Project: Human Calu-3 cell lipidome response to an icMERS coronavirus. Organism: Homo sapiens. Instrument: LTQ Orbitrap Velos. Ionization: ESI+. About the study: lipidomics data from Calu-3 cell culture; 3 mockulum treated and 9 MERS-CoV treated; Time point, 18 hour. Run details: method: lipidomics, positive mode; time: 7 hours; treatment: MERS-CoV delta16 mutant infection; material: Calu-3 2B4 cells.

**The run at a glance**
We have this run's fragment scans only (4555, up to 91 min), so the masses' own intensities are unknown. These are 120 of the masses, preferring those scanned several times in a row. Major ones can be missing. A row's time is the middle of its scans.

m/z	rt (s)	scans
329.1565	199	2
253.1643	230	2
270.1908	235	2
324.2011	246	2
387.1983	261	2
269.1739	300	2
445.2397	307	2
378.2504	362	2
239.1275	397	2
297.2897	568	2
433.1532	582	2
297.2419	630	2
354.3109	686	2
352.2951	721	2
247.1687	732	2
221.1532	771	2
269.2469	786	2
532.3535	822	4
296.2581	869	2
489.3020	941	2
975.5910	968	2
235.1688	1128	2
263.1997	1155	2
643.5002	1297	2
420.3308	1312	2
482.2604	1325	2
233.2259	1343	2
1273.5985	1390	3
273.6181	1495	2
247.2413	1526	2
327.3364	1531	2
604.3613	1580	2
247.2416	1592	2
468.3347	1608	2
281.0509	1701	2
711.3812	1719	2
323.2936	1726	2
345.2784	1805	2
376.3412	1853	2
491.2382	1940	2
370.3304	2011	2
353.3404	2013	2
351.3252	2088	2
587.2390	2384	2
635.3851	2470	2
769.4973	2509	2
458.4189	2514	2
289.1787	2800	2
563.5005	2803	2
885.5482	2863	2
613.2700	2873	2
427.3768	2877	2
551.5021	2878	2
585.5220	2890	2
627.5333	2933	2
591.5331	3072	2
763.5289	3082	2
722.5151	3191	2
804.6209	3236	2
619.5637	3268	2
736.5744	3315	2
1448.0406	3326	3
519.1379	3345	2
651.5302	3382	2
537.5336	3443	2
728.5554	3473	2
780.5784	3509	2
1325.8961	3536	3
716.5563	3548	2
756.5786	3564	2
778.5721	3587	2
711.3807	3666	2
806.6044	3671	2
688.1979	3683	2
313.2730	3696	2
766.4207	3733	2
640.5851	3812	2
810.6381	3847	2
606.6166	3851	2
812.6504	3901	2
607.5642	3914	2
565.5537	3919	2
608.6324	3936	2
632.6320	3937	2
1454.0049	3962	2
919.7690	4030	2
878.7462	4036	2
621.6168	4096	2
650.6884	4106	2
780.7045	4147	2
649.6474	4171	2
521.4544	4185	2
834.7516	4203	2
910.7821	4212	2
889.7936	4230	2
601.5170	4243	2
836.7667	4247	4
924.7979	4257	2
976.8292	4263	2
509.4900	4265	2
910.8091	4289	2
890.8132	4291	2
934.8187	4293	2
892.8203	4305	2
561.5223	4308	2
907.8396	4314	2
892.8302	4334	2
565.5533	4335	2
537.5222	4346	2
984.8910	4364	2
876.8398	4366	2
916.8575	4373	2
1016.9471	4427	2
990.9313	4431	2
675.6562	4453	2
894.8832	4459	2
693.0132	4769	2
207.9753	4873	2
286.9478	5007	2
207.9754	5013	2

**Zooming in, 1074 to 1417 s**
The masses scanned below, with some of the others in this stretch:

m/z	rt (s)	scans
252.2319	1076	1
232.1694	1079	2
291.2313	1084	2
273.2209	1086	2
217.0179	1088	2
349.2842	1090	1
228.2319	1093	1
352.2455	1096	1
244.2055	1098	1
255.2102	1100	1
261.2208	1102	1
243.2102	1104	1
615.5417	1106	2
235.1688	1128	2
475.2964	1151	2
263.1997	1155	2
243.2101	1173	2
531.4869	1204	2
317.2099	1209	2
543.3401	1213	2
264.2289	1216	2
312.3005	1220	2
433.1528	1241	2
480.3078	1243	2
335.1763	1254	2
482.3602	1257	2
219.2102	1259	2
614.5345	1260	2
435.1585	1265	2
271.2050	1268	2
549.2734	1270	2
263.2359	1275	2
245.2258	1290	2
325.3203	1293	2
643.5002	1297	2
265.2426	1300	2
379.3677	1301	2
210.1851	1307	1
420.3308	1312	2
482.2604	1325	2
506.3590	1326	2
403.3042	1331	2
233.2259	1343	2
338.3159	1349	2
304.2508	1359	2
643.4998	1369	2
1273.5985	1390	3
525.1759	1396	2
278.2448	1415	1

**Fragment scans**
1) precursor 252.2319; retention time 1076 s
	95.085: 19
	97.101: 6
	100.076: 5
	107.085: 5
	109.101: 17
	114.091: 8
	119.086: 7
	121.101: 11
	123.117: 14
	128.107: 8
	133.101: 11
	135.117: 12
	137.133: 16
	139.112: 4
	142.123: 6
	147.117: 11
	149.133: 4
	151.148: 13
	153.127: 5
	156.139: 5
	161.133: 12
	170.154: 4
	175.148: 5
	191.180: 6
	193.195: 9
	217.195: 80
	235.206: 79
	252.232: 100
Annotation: Likely formula C16H29NO ([M+H]+, ion C16H30NO+). Estimated probability 0.85.
Annotated peaks:
  95.085 C7H11+ (loss of C9H19NO)
  97.101 C7H13+ (loss of C9H17NO)
  100.076 C5H10NO+ (loss of C11H20)
  107.085 C8H11+ (loss of C8H19NO)
  109.101 C8H13+ (loss of C8H17NO)
  114.091 C6H12NO+ (loss of C10H18)
  119.086 C9H11+
  121.101 C9H13+ (loss of C7H17NO)
  123.117 C9H15+ (loss of C7H15NO)
  128.107 C7H14NO+ (loss of C9H16)
  133.101 C10H13+
  135.117 C10H15+ (loss of C6H15NO)
  137.133 C10H17+ (loss of C6H13NO)
  139.112 C9H15O+ (loss of C7H15N)
  142.123 C8H16NO+ (loss of C8H14)
  149.133 C11H17+ (loss of C5H13NO)
  151.148 C11H19+ (loss of C5H11NO)
  153.127 C10H17O+ (loss of C6H13N)
  156.139 C9H18NO+ (loss of C7H12)
  170.154 C10H20NO+ (loss of C6H10)
  175.148 C13H19+
  191.180 C14H23+ (loss of C2H7NO)
  193.195 C14H25+ (loss of C2H5NO)
  217.195 C16H25+ (loss of H2O + NH3)
  235.206 C16H27O+ (loss of NH3)
  252.232 C16H30NO+ precursor

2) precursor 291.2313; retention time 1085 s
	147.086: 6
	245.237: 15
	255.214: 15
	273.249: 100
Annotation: Best ion formula, uncertain: C19H31O2+. Another ion of the same compound would help confirm this. Much of the strong signal is not assigned to this ion.

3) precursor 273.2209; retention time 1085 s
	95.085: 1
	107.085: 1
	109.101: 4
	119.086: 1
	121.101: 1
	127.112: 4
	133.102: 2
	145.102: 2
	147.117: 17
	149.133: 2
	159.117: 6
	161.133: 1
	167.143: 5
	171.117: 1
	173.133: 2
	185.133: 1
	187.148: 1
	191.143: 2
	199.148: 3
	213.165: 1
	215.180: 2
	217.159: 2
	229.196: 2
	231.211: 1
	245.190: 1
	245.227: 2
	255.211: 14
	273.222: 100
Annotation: The ion is C19H29O+. Estimated probability 1.00.
Annotated peaks:
  95.085 C7H11+ (loss of C12H18O)
  107.085 C8H11+ (loss of C11H18O)
  109.101 C8H13+ (loss of C11H16O)
  119.086 C9H11+ (loss of C10H18O)
  121.101 C9H13+ (loss of C10H16O)
  127.112 C8H15O+ (loss of C11H14)
  133.102 C10H13+ (loss of C9H16O)
  145.102 C11H13+ (loss of C8H16O)
  147.117 C11H15+ (loss of C8H14O)
  149.133 C11H17+ (loss of C8H12O)
  159.117 C12H15+ (loss of C7H14O)
  161.133 C12H17+ (loss of C7H12O)
  167.143 C11H19O+ (loss of C8H10)
  171.117 C13H15+ (loss of C6H14O)
  173.133 C13H17+ (loss of C6H12O)
  185.133 C14H17+ (loss of C5H12O)
  187.148 C14H19+ (loss of C5H10O)
  191.143 C13H19O+ (loss of C6H10)
  199.148 C15H19+ (loss of C4H10O)
  213.165 C16H21+ (loss of C3H8O)
  215.180 C16H23+ (loss of C3H6O)
  217.159 C15H21O+ (loss of C4H8)
  229.196 C17H25+ (loss of C2H4O)
  231.211 C17H27+ (loss of C2H2O)
  245.190 C17H25O+ (loss of C2H4)
  245.227 C18H29+ (loss of CO)
  255.211 C19H27+ (loss of H2O)
  273.222 C19H29O+ precursor

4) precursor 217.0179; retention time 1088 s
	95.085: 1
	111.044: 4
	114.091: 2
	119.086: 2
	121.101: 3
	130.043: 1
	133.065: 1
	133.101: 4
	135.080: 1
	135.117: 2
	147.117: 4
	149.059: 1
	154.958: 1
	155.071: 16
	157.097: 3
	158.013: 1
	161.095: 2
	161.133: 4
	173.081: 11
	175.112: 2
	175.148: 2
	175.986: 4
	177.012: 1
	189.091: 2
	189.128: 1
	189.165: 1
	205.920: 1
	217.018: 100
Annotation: Low-mass fragments fit 111.044 C6H7O2+. No confident formula. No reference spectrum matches.

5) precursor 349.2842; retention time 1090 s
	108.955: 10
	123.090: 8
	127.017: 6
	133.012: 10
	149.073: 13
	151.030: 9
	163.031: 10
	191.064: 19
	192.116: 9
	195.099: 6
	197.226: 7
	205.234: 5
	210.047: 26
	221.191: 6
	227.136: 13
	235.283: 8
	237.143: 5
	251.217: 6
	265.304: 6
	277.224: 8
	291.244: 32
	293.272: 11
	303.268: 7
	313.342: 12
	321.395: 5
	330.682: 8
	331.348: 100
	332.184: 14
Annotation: The ion is C21H37N2O2+. This scan alone may not settle the call. Much of the strong signal is not assigned to this ion.

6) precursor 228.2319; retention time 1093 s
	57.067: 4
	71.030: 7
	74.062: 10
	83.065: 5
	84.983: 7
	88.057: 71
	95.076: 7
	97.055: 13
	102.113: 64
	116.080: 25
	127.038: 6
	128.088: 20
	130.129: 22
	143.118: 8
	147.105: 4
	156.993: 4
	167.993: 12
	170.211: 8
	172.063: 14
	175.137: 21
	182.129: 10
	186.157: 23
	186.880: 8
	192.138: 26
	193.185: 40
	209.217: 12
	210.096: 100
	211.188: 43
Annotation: Best ion formula, uncertain: C14H30NO+. This scan alone may not settle the call. Much of the strong signal is not assigned to this ion.

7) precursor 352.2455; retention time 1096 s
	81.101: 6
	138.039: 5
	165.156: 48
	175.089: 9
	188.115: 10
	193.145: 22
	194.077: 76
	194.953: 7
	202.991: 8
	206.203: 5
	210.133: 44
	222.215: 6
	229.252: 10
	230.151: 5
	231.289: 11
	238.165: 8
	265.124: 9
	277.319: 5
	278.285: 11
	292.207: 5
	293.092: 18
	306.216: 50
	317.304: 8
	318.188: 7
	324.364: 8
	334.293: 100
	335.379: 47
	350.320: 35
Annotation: Best ion formula, uncertain: C18H35NNaO4+. This scan alone may not settle the call. Much of the strong signal is not assigned to this ion.

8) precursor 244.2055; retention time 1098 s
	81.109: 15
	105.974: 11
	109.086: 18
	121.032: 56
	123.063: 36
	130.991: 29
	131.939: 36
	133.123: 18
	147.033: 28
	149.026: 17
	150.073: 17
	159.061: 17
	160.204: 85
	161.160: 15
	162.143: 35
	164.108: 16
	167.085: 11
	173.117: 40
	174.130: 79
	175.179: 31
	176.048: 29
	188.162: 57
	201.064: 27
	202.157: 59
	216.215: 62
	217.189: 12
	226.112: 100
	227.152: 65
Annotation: No confident formula. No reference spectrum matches.

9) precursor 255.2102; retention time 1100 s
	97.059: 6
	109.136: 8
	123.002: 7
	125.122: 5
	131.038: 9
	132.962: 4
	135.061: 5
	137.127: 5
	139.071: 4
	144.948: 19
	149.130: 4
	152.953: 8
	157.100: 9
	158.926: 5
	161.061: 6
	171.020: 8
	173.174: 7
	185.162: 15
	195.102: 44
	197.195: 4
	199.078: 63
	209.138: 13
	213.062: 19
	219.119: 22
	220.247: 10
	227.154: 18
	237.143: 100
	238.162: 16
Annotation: Best ion formula, uncertain: C19H27+. Another ion of the same compound would help confirm this. Much of the strong signal is not assigned to this ion.

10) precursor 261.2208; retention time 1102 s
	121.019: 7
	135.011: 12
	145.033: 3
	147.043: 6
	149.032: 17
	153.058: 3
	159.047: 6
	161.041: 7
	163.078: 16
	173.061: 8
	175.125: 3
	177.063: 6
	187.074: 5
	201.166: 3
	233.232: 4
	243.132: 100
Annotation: Best ion formula, uncertain: C18H29O+. This scan alone may not settle the call. Much of the strong signal is not assigned to this ion.

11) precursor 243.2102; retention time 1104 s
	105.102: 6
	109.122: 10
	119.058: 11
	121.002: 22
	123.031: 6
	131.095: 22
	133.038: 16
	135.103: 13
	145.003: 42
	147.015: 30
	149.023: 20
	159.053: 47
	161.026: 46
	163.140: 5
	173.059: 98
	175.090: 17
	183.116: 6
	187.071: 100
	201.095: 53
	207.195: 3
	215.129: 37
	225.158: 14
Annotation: Best ion formula, uncertain: C18H27+. Another ion of the same compound would help confirm this. Much of the strong signal is not assigned to this ion.

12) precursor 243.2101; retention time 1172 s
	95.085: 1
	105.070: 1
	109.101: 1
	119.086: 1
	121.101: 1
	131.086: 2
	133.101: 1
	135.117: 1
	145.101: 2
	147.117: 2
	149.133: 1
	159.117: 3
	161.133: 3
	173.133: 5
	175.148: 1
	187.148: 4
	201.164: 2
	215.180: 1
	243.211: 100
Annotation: The ion is C18H27+. Estimated probability 1.00.
Ranked candidates:
  CC(=CCO)C1=CC2=C(CCCC1)CCCC2(C)C as [M+H-H2O]+: 0.06
  CC1=CCC2(O)C(C)(C)C3CC1C2(C)CC3=C(C)C as [M+H-H2O]+: 0.04
  C=C1C=C2CCC3CCCC2(C3C)C2C1C2(C)C as [M+H]+: 0.03
  other: 0.87
Annotated peaks:
  95.085 C7H11+ (loss of C11H16)
  105.070 C8H9+ (loss of C10H18)
  109.101 C8H13+ (loss of C10H14)
  119.086 C9H11+ (loss of C9H16)
  121.101 C9H13+ (loss of C9H14)
  131.086 C10H11+ (loss of C8H16)
  133.101 C10H13+ (loss of C8H14)
  135.117 C10H15+ (loss of C8H12)
  145.101 C11H13+ (loss of C7H14)
  147.117 C11H15+ (loss of C7H12)
  149.133 C11H17+ (loss of C7H10)
  159.117 C12H15+ (loss of C6H12)
  161.133 C12H17+ (loss of C6H10)
  173.133 C13H17+ (loss of C5H10)
  175.148 C13H19+ (loss of C5H8)
  187.148 C14H19+ (loss of C4H8)
  201.164 C15H21+ (loss of C3H6)
  215.180 C16H23+ (loss of C2H4)
  243.211 C18H27+ precursor

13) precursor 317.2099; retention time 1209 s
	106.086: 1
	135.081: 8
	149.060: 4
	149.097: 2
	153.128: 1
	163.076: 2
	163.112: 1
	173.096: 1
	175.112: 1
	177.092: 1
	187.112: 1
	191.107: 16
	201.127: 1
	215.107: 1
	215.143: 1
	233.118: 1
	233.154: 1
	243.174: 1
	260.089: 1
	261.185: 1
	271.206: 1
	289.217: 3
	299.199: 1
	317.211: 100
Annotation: The ion is C20H29O3+. Estimated probability 0.99.
Annotated peaks:
  135.081 C9H11O+ (loss of C11H18O2)
  149.060 C9H9O2+ (loss of C11H20O)
  149.097 C10H13O+ (loss of C10H16O2)
  163.076 C10H11O2+ (loss of C10H18O)
  163.112 C11H15O+ (loss of C9H14O2)
  173.096 C12H13O+ (loss of C8H16O2)
  175.112 C12H15O+ (loss of C8H14O2)
  177.092 C11H13O2+ (loss of C9H16O)
  187.112 C13H15O+ (loss of C7H14O2)
  191.107 C12H15O2+ (loss of C8H14O)
  201.127 C14H17O+ (loss of C6H12O2)
  215.107 C14H15O2+ (loss of C6H14O)
  215.143 C15H19O+ (loss of C5H10O2)
  233.118 C14H17O3+ (loss of C6H12)
  261.185 C17H25O2+ (loss of C3H4O)
  271.206 C19H27O+ (loss of CH2O2)
  289.217 C19H29O2+ (loss of CO)
  299.199 C20H27O2+ (loss of H2O)
  317.211 C20H29O3+ precursor

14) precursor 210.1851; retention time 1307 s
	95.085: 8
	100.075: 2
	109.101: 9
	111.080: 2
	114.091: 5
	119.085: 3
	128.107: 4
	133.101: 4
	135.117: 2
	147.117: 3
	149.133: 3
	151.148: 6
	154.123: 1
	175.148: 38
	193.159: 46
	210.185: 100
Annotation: A weak lead: FA 13:2 amide, C13H23NO, [M+H]+. Estimated probability 0.68.
Annotated peaks:
  95.085 C7H11+ (loss of C6H13NO)
  109.101 C8H13+ (loss of C5H11NO)
  111.080 C7H11O+ (loss of C6H13N)
  114.091 C6H12NO+ (loss of C7H12)
  128.107 C7H14NO+ (loss of C6H10)
  133.101 C10H13+
  135.117 C10H15+ (loss of C3H9NO)
  147.117 C11H15+
  149.133 C11H17+ (loss of C2H7NO)
  151.148 C11H19+ (loss of C2H5NO)
  175.148 C13H19+ (loss of H2O + NH3)
  193.159 C13H21O+ (loss of NH3)
  210.185 C13H24NO+ precursor

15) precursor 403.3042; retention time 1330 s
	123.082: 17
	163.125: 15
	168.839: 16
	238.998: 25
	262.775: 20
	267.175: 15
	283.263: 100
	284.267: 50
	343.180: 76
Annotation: Best ion formula, uncertain: C22H43O6+. This scan alone may not settle the call.

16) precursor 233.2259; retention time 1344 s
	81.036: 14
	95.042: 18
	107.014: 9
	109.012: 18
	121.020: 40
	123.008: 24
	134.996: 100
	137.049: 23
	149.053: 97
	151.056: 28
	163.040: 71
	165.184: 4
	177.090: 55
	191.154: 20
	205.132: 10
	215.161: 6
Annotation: The ion is C17H29+. This scan alone may not settle the call. Much of the strong signal is not assigned to this ion.

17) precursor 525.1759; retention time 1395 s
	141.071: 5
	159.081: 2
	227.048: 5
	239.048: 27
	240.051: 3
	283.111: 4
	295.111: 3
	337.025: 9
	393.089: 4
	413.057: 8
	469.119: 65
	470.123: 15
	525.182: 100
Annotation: Best ion formula, uncertain: C25H35O8P2+. This scan alone may not settle the call. Estimated probability 0.67.
Ranked candidates for C25H34O8P2 [M+H]+:
  CC(C)(C)c1ccc(OP2(=O)OCC3(CO2)COP(=O)(Oc2ccc(C(C)(C)C)cc2)OC3)cc1 (in silico): 0.08
  CC(C)(C)c1ccccc1OP1(=O)OCC2(CO1)COP(=O)(Oc1ccccc1C(C)(C)C)OC2 (in silico): 0.03
  other: 0.89
Annotated peaks:
  141.071 C11H9+
  227.048 C10H12O4P+
  239.048 C11H12O4P+
  283.111 C14H20O4P+
  337.025 C11H15O8P2+ (loss of C14H20)
  413.057 C17H19O8P2+ (loss of C8H16)
  469.119 C21H27O8P2+ (loss of C4H8)
  525.182 C25H35O8P2+ precursor

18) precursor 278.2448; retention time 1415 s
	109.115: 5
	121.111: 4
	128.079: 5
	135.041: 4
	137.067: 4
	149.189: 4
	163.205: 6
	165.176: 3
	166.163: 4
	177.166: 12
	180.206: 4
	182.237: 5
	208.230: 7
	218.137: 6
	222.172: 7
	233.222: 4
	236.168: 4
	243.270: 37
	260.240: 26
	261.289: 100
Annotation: Best ion formula, uncertain: C16H33NNaO+. Another ion of the same compound would help confirm this. Much of the strong signal is not assigned to this ion.

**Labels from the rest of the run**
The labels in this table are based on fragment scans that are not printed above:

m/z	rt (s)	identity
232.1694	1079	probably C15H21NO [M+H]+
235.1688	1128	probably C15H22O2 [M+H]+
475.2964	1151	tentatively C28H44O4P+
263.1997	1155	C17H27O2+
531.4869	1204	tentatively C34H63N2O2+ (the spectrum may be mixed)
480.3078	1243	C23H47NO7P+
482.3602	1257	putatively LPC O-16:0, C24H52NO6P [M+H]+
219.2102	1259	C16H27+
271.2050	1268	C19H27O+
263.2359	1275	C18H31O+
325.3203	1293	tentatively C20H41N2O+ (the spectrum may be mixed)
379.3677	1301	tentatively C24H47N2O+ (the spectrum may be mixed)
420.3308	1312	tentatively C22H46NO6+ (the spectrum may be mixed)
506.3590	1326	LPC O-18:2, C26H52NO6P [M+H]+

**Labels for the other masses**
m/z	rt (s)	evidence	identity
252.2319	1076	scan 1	probably C16H29NO [M+H]+
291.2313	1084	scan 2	tentatively C19H31O2+ (the spectrum may be mixed)
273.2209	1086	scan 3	C19H29O+
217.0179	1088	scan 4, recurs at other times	unknown (perhaps background, or a peak's tail)
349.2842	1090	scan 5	probably C21H37N2O2+ (the spectrum may be mixed)
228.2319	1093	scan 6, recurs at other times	tentatively C14H30NO+ (the spectrum may be mixed) (perhaps background, or a peak's tail)
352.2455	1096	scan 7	tentatively C18H35NNaO4+ (the spectrum may be mixed)
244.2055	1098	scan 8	unknown
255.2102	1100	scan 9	tentatively C19H27+ (the spectrum may be mixed)
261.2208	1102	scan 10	tentatively C18H29O+ (the spectrum may be mixed)
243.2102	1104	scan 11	tentatively C18H27+ (the spectrum may be mixed)
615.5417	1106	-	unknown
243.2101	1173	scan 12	C18H27+
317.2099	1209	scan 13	C20H29O3+
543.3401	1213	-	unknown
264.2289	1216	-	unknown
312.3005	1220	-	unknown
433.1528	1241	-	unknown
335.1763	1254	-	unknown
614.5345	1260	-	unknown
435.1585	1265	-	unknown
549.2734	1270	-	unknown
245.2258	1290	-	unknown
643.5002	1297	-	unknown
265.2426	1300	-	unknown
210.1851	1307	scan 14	tentatively FA 13:2 amide, C13H23NO [M+H]+
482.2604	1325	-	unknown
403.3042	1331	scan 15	tentatively C22H43O6+
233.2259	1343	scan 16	probably C17H29+ (the spectrum may be mixed)
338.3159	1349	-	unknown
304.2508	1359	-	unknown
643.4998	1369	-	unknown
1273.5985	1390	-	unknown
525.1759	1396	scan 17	tentatively C25H35O8P2+
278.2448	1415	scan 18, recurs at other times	tentatively C16H33NNaO+ (the spectrum may be mixed) (perhaps background, or a peak's tail)